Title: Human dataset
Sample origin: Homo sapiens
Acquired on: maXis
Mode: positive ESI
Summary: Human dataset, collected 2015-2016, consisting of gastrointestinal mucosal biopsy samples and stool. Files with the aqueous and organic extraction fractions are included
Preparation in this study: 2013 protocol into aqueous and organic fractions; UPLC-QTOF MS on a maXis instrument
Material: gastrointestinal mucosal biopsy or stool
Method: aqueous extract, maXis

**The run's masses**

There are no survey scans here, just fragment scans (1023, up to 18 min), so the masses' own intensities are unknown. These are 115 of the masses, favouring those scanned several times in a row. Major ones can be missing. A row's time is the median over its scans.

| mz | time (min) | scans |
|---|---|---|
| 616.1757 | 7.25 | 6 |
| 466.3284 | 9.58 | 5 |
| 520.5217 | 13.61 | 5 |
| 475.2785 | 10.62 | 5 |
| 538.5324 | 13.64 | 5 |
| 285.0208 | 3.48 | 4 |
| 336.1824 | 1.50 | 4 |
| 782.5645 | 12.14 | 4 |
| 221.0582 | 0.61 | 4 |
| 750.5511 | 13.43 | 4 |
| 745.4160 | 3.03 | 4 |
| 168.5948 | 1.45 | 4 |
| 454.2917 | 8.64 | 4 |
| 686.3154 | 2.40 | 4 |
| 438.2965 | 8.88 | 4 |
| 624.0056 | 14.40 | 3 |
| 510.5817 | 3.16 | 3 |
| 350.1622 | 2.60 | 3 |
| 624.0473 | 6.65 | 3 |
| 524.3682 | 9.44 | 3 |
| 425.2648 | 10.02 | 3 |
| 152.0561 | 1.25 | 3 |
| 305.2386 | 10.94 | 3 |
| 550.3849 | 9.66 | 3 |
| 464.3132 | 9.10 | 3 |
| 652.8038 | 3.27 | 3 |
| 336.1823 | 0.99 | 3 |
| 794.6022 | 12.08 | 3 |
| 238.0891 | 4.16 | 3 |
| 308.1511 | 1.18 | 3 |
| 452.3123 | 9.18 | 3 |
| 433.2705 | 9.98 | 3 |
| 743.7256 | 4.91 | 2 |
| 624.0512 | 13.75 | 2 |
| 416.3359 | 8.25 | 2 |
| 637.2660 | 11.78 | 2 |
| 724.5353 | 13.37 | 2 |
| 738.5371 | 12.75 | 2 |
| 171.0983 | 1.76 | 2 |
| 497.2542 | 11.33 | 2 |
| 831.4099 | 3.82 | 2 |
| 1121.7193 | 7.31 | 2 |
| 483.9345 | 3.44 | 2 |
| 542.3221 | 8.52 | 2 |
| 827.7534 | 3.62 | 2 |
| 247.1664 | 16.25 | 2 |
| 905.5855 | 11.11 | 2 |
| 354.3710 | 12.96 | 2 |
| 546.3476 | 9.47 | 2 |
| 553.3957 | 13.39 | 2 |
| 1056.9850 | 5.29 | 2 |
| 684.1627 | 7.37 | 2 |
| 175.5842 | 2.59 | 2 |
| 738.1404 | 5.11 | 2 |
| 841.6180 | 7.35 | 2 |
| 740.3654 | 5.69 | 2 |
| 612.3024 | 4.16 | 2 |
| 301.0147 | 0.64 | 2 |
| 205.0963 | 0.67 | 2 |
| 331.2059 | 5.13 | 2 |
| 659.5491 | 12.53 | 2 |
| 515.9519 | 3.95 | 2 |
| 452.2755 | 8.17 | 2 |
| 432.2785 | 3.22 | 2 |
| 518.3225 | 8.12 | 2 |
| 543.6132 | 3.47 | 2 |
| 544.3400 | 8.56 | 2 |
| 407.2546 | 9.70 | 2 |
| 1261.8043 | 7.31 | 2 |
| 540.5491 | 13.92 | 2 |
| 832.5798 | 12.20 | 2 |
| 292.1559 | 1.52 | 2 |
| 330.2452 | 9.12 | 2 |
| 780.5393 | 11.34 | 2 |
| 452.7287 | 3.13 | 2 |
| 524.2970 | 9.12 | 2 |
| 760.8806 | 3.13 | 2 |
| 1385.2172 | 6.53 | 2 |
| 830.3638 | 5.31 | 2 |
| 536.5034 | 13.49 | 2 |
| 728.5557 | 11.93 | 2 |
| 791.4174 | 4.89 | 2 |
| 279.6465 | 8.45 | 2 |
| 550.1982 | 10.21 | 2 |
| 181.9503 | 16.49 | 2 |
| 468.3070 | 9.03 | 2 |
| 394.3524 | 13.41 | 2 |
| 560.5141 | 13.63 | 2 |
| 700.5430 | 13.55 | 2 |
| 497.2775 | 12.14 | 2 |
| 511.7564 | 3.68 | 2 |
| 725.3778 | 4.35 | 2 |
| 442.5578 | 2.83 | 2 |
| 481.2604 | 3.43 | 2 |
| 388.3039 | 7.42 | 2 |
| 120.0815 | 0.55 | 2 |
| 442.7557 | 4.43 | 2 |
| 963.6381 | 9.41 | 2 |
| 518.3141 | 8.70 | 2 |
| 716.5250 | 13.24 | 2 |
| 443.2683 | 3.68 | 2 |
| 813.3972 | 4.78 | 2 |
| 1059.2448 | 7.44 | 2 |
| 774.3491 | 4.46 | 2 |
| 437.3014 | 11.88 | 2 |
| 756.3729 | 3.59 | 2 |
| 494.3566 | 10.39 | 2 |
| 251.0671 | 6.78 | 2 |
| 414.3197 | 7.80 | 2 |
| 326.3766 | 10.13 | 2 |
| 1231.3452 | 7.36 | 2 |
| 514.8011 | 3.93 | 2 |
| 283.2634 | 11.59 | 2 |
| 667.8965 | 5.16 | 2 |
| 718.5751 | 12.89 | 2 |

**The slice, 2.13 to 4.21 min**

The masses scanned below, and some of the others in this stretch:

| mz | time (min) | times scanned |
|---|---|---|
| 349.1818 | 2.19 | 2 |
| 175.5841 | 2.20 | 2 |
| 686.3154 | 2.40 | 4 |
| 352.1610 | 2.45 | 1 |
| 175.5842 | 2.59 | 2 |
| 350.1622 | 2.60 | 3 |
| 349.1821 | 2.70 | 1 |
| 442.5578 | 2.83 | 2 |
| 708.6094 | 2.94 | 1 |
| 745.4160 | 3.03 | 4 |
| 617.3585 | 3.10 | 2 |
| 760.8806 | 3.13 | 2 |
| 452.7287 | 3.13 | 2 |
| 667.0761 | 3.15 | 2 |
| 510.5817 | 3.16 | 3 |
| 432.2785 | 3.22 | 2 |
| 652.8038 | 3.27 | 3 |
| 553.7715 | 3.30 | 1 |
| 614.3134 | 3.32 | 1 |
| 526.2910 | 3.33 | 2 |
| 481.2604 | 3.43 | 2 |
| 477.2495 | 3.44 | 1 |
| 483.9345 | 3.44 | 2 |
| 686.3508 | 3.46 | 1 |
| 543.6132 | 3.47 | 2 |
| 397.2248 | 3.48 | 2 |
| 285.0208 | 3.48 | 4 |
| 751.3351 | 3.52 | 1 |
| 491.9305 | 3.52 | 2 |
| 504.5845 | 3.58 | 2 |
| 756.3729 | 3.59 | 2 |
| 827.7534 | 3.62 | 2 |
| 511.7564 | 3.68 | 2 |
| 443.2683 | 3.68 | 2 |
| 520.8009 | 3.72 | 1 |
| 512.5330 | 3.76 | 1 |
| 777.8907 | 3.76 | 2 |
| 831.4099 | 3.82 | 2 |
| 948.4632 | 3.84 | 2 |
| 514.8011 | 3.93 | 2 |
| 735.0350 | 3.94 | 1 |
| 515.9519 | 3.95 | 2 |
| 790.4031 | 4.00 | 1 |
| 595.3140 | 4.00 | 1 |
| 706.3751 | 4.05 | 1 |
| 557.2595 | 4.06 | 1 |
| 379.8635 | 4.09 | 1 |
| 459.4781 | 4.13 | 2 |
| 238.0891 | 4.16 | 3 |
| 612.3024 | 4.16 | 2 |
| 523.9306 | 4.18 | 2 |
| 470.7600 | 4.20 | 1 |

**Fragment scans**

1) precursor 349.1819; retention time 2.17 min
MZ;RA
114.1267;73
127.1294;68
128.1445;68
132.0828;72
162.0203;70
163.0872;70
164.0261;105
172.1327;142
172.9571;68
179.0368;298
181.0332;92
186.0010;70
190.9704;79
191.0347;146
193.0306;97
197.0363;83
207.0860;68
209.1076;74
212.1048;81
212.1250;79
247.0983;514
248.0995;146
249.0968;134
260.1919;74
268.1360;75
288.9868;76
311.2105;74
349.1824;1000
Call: Best ion formula, uncertain: C14H30NaO8+. Another ion of the same compound would help confirm this.

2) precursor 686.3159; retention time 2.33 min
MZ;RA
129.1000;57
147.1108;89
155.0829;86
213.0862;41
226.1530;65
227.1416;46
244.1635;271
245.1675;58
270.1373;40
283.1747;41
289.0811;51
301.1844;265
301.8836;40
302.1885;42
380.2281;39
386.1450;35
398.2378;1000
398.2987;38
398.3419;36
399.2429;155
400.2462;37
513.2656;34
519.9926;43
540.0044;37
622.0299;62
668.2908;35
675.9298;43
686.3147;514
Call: C29H48N7O10S+; most likely C29H47N7O10S as [M+H]+. No structure assigned.
Annotated peaks:
- 213.0862 C9H13N2O4+
- 227.1416 C16H19O+
- 686.3147 C29H48N7O10S+ precursor
Chance of each structure for C29H47N7O10S [M+H]+:
- 0.21 CSCCC(NC(C)=O)C(=O)NC(CC(=O)O)C(=O)N1CCCC1C(=O)NCC(=O)N1CCCC1C(=O)NC(CCCCN)C(=O)O (in silico)
- 0.79 something else

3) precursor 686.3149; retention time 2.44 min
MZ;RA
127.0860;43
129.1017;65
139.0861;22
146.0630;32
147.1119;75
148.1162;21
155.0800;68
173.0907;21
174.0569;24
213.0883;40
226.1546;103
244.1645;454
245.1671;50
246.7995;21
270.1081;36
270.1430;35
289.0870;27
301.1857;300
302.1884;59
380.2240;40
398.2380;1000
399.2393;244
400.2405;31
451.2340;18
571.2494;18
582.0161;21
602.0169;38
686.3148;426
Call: C29H48N7O10S+; most likely C29H47N7O10S as [M+H]+. No structure assigned. Likely class: Polypeptides.
Annotated peaks:
- 127.0860 C6H11N2O+
- 147.1119 C6H15N2O2+
- 226.1546 C11H20N3O2+
- 244.1645 C11H22N3O3+
- 301.1857 C13H25N4O4+
- 686.3148 C29H48N7O10S+ precursor
Chance of each structure for C29H47N7O10S [M+H]+:
- 0.21 CSCCC(NC(C)=O)C(=O)NC(CC(=O)O)C(=O)N1CCCC1C(=O)NCC(=O)N1CCCC1C(=O)NC(CCCCN)C(=O)O (in silico)
- 0.79 something else

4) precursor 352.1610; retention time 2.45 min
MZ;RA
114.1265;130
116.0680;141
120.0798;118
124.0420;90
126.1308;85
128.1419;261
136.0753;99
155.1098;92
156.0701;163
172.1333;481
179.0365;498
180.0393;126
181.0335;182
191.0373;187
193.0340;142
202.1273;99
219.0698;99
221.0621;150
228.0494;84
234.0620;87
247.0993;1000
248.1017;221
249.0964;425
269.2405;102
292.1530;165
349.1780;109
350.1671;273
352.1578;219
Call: Small ions: 172.1333 C9H18NO2+, 128.1419 C8H18N+, 114.1265 C7H16N+. No formula scored well. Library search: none.

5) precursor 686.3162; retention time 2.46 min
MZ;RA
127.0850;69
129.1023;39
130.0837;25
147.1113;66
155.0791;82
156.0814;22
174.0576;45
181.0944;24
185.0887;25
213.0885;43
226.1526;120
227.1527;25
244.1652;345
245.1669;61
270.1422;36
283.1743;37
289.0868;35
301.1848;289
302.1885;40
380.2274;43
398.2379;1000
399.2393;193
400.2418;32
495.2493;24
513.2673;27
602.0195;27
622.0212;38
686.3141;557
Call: C29H48N7O10S+; most likely C29H47N7O10S as [M+H]+. No structure assigned.
Annotated peaks:
- 174.0576 C7H12NO2S+
- 226.1526 C9H18N6O+•
- 244.1652 C11H22N3O3+
- 686.3141 C29H48N7O10S+ precursor
Chance of each structure for C29H47N7O10S [M+H]+:
- 0.21 CSCCC(NC(C)=O)C(=O)NC(CC(=O)O)C(=O)N1CCCC1C(=O)NCC(=O)N1CCCC1C(=O)NC(CCCCN)C(=O)O (in silico)
- 0.79 something else

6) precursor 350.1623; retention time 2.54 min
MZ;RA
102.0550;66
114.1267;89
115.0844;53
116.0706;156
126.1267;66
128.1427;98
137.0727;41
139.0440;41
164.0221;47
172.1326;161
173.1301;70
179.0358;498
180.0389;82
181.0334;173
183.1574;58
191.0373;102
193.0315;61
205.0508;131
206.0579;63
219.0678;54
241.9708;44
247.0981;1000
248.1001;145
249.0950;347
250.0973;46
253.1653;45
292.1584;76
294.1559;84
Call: C18H25ClN3O2+; most likely C18H24ClN3O2 as [M+H]+. No structure assigned.
Annotated peaks:
- 102.0550 C4H8NO2+
- 114.1267 C7H16N+
- 116.0706 C5H10NO2+
- 126.1267 C8H16N+
- 128.1427 C8H18N+
- 137.0727 C6H14ClO+
- 164.0221 C4H7ClN3O2+
- 172.1326 C9H18NO2+
- 179.0358 C9H8ClN2+
- 191.0373 C10H8ClN2+
- 205.0508 C11H10ClN2+
- 219.0678 C12H12ClN2+
- 247.0981 C14H16ClN2+
Chance of each structure for C18H24ClN3O2 [M+H]+:
- 0.22 CCN(CCCC(C)Nc1ccnc2cc(Cl)ccc12)CC(=O)O (in silico)
- 0.78 something else

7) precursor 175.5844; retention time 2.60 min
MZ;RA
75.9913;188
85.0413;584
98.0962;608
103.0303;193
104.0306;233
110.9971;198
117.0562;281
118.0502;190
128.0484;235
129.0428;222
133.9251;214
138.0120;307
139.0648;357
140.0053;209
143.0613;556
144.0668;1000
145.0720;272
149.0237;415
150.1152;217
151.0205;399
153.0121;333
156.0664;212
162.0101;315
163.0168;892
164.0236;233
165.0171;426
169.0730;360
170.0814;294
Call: No formula scored well. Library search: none.

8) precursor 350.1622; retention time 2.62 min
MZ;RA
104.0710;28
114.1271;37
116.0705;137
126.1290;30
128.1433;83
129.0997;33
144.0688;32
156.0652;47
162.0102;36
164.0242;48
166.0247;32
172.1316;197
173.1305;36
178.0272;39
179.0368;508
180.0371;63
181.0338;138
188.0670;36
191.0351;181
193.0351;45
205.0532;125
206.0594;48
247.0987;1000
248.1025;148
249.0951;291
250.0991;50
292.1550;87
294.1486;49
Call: C18H25ClN3O2+; most likely C18H24ClN3O2 as [M+H]+. No structure assigned.
Annotated peaks:
- 116.0705 C5H10NO2+
- 128.1433 C8H18N+
- 172.1316 C9H18NO2+
- 179.0368 C9H8ClN2+
- 205.0532 C11H10ClN2+
- 247.0987 C14H16ClN2+
- 292.1550 C16H23ClN3+
Chance of each structure for C18H24ClN3O2 [M+H]+:
- 0.22 CCN(CCCC(C)Nc1ccnc2cc(Cl)ccc12)CC(=O)O (in silico)
- 0.78 something else

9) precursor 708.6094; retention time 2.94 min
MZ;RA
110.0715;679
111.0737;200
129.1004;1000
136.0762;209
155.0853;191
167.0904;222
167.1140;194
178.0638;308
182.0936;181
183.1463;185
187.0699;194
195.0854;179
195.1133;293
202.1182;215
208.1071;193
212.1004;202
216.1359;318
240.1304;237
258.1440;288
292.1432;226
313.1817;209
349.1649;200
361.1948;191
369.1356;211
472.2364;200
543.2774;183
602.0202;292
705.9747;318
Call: Small ions: 155.0853 C12H11+, 136.0762 C8H10NO+. No formula scored well. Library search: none.

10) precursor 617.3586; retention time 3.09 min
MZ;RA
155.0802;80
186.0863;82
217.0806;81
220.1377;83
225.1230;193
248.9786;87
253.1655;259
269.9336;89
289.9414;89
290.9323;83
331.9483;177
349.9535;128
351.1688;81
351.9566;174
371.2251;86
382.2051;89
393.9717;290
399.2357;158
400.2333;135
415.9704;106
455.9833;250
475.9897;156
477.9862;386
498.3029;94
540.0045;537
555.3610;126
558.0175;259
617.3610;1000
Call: Best ion formula, uncertain: C26H49N8O9+. This scan alone may not settle the call. Some main peaks are unassigned, so the spectrum may be mixed.

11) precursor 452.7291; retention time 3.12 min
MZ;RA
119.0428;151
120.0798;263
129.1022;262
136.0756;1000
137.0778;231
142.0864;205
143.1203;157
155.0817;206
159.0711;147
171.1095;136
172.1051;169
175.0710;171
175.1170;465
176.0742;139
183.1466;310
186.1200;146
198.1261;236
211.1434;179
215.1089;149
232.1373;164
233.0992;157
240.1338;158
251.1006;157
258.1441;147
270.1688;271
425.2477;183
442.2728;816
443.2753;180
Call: Small ions: 142.0864 C7H12NO2+. No formula scored well. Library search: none.

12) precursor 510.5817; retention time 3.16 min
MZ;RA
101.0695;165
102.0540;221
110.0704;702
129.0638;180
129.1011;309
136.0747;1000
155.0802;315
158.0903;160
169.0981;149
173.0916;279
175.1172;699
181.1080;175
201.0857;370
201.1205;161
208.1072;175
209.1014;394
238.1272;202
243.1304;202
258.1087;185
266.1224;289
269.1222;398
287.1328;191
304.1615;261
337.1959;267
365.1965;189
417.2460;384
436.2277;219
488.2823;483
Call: Small ions: 110.0704 C5H8N3+, 102.0540 C4H8NO2+. No formula scored well. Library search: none.

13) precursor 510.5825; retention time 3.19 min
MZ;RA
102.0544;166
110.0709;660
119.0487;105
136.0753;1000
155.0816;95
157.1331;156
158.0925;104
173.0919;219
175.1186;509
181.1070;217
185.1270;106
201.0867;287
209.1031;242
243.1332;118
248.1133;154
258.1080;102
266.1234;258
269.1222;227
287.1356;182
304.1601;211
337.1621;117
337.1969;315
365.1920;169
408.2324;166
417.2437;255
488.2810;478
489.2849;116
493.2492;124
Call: Small ions: 102.0544 C4H8NO2+. No formula scored well. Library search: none.

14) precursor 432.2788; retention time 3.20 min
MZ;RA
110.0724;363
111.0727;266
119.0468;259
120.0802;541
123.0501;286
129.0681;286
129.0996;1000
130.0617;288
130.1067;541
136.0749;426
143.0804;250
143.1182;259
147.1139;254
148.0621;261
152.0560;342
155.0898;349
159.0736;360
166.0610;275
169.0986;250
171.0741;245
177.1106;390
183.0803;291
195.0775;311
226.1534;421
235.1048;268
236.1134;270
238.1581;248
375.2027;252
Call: Ion formula C18H42NO10+; adduct and structure open. This scan alone may not settle the call. Some main peaks are unassigned, so the spectrum may be mixed.

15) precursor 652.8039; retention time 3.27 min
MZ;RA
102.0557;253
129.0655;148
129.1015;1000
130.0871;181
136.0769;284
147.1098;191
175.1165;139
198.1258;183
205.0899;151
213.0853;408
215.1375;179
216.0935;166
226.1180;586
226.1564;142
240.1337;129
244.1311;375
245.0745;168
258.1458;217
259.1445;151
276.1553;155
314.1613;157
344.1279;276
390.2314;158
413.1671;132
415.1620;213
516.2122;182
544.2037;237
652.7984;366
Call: Small ions: 102.0557 C4H8NO2+. No formula scored well. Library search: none.

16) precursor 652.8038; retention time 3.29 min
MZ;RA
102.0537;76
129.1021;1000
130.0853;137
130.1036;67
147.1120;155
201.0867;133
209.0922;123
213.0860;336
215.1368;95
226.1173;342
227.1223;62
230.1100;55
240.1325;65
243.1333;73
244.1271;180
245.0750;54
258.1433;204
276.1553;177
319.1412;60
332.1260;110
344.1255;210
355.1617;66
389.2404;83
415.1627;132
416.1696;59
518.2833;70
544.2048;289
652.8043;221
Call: Small ions: 147.1120 C6H15N2O2+, 102.0537 C4H8NO2+. No formula scored well. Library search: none.

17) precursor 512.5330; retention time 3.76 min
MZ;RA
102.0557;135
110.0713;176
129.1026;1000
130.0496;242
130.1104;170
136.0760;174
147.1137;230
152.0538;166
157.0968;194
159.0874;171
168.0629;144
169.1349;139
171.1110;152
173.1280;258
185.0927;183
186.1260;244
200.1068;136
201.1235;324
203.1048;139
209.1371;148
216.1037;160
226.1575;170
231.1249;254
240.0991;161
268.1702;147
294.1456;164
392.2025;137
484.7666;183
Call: Small ions: 136.0760 C8H10NO+, 130.0496 C5H8NO3+, 102.0557 C4H8NO2+. No formula scored well. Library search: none.

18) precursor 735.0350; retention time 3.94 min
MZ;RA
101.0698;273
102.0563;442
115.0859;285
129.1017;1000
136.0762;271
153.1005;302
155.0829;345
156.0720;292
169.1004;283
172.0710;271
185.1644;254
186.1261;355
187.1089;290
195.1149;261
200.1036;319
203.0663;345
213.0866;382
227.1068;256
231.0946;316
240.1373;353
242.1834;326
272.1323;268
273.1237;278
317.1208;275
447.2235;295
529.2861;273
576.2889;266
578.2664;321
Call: Small ions: 169.1004 C13H13+, 136.0762 C8H10NO+, 115.0859 C5H11N2O+, 101.0698 C4H9N2O+. No formula scored well. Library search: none.

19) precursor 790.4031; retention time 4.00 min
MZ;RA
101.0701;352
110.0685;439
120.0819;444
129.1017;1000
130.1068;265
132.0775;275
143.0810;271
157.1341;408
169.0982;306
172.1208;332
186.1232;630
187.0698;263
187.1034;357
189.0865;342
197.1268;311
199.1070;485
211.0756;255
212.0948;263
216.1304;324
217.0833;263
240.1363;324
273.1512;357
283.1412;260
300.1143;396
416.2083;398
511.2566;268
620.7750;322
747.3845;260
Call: Small ions: 157.1341 C8H17N2O+, 143.0810 C6H11N2O2+, 101.0701 C4H9N2O+. No formula scored well. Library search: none.

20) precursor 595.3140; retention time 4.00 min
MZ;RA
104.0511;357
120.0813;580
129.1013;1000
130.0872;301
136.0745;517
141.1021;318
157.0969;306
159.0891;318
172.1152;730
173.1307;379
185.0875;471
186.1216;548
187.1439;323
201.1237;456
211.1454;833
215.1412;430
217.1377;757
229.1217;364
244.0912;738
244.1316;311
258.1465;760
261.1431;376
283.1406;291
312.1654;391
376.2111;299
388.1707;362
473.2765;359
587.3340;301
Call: No formula scored well. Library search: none.

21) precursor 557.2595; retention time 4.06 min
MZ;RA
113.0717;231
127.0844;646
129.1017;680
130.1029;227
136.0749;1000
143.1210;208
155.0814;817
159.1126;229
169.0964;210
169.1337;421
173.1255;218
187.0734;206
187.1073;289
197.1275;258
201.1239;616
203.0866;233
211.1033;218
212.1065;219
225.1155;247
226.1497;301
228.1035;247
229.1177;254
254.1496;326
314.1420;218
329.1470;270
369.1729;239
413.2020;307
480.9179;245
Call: Small ions: 169.1337 C9H17N2O+, 113.0717 C5H9N2O+. No formula scored well. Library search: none.

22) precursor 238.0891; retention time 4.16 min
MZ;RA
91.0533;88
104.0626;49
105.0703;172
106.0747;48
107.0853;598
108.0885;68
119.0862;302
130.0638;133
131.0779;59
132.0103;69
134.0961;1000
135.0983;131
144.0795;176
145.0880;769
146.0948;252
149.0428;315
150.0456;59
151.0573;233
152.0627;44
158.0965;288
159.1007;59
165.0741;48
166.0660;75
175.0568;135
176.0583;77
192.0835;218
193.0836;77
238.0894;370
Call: C12H16NO2S+; most likely C12H15NO2S as [M+H]+. No structure assigned.
Annotated peaks:
- 91.0533 C7H7+
- 105.0703 C8H9+
- 107.0853 C8H11+
- 119.0862 C9H11+
- 130.0638 C9H8N+
- 132.0103 C4H6NO2S+
- 134.0961 C9H12N+
- 144.0795 C10H10N+
- 145.0880 C10H11N+•
- 151.0573 C9H11S+
- 158.0965 C11H12N+
- 175.0568 C11H11S+
- 192.0835 C11H14NS+
- 238.0894 C12H16NO2S+ precursor
Chance of each structure for C12H15NO2S [M+H]+:
- 0.16 2-(3,4-dimethylphenyl)-1,3-thiazolidine-4-carboxylic acid, Cc1ccc(C2NC(C(=O)O)CS2)cc1C
- 0.16 2-(3,5-dimethylphenyl)-1,3-thiazolidine-4-carboxylic acid, Cc1cc(C)cc(C2NC(C(=O)O)CS2)c1
- 0.68 something else

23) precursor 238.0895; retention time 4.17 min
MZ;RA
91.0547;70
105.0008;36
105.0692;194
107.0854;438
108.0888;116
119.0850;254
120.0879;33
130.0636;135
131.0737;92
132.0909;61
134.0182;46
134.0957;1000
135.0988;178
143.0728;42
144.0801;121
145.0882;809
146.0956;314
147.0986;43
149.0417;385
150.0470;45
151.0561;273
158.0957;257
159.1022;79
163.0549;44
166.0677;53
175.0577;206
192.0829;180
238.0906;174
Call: C12H16NO2S+; most likely C12H15NO2S as [M+H]+. No structure assigned.
Annotated peaks:
- 91.0547 C7H7+
- 105.0692 C8H9+
- 107.0854 C8H11+
- 119.0850 C9H11+
- 130.0636 C9H8N+
- 134.0957 C9H12N+
- 144.0801 C10H10N+
- 145.0882 C10H11N+•
- 146.0956 C10H12N+
- 149.0417 C9H9S+
- 151.0561 C9H11S+
- 158.0957 C11H12N+
- 166.0677 C9H12NS+
- 175.0577 C11H11S+
- 192.0829 C11H14NS+
- 238.0906 C12H16NO2S+ precursor
Chance of each structure for C12H15NO2S [M+H]+:
- 0.16 2-(3,4-dimethylphenyl)-1,3-thiazolidine-4-carboxylic acid, Cc1ccc(C2NC(C(=O)O)CS2)cc1C
- 0.16 2-(3,5-dimethylphenyl)-1,3-thiazolidine-4-carboxylic acid, Cc1cc(C)cc(C2NC(C(=O)O)CS2)c1
- 0.68 something else

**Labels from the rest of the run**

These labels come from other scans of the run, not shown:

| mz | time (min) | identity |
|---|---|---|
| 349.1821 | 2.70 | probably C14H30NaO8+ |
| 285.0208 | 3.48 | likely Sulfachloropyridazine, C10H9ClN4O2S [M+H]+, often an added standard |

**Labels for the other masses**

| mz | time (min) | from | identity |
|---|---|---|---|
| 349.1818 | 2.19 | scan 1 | tentatively C14H30NaO8+ |
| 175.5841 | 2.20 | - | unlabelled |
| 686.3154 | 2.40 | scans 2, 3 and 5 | probably C29H47N7O10S [M+H]+ |
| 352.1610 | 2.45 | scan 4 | unlabelled |
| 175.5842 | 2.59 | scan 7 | unlabelled |
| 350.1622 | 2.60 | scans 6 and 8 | probably C18H24ClN3O2 [M+H]+ |
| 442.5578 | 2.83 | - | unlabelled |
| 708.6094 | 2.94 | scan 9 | unlabelled |
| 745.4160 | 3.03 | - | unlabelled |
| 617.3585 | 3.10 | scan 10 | tentatively C26H49N8O9+ (the spectrum may be mixed) |
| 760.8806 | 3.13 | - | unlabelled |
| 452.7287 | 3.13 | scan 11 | unlabelled |
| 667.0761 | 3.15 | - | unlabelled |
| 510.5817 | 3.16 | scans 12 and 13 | unlabelled |
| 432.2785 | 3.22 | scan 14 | probably C18H42NO10+ (the spectrum may be mixed) |
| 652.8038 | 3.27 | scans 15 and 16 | unlabelled |
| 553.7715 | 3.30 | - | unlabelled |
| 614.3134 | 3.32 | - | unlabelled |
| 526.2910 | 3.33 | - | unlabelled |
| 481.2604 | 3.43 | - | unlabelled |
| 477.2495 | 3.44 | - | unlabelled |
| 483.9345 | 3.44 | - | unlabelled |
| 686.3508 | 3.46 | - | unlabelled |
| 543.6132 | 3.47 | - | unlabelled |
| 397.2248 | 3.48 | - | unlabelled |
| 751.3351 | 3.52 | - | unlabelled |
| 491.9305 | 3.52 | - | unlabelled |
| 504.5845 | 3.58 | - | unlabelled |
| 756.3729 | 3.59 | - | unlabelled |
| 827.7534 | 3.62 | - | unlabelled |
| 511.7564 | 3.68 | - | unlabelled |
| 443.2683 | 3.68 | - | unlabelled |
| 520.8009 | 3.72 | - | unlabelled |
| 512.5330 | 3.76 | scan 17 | unlabelled |
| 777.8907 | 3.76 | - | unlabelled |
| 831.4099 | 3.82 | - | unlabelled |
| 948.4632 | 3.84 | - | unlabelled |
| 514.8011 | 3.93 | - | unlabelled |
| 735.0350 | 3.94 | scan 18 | unlabelled |
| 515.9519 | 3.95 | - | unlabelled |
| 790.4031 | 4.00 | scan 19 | unlabelled |
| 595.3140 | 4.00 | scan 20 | unlabelled |
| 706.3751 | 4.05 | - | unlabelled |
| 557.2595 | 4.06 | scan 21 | unlabelled |
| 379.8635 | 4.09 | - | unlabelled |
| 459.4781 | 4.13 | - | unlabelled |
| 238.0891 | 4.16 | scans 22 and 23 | probably C12H15NO2S [M+H]+ |
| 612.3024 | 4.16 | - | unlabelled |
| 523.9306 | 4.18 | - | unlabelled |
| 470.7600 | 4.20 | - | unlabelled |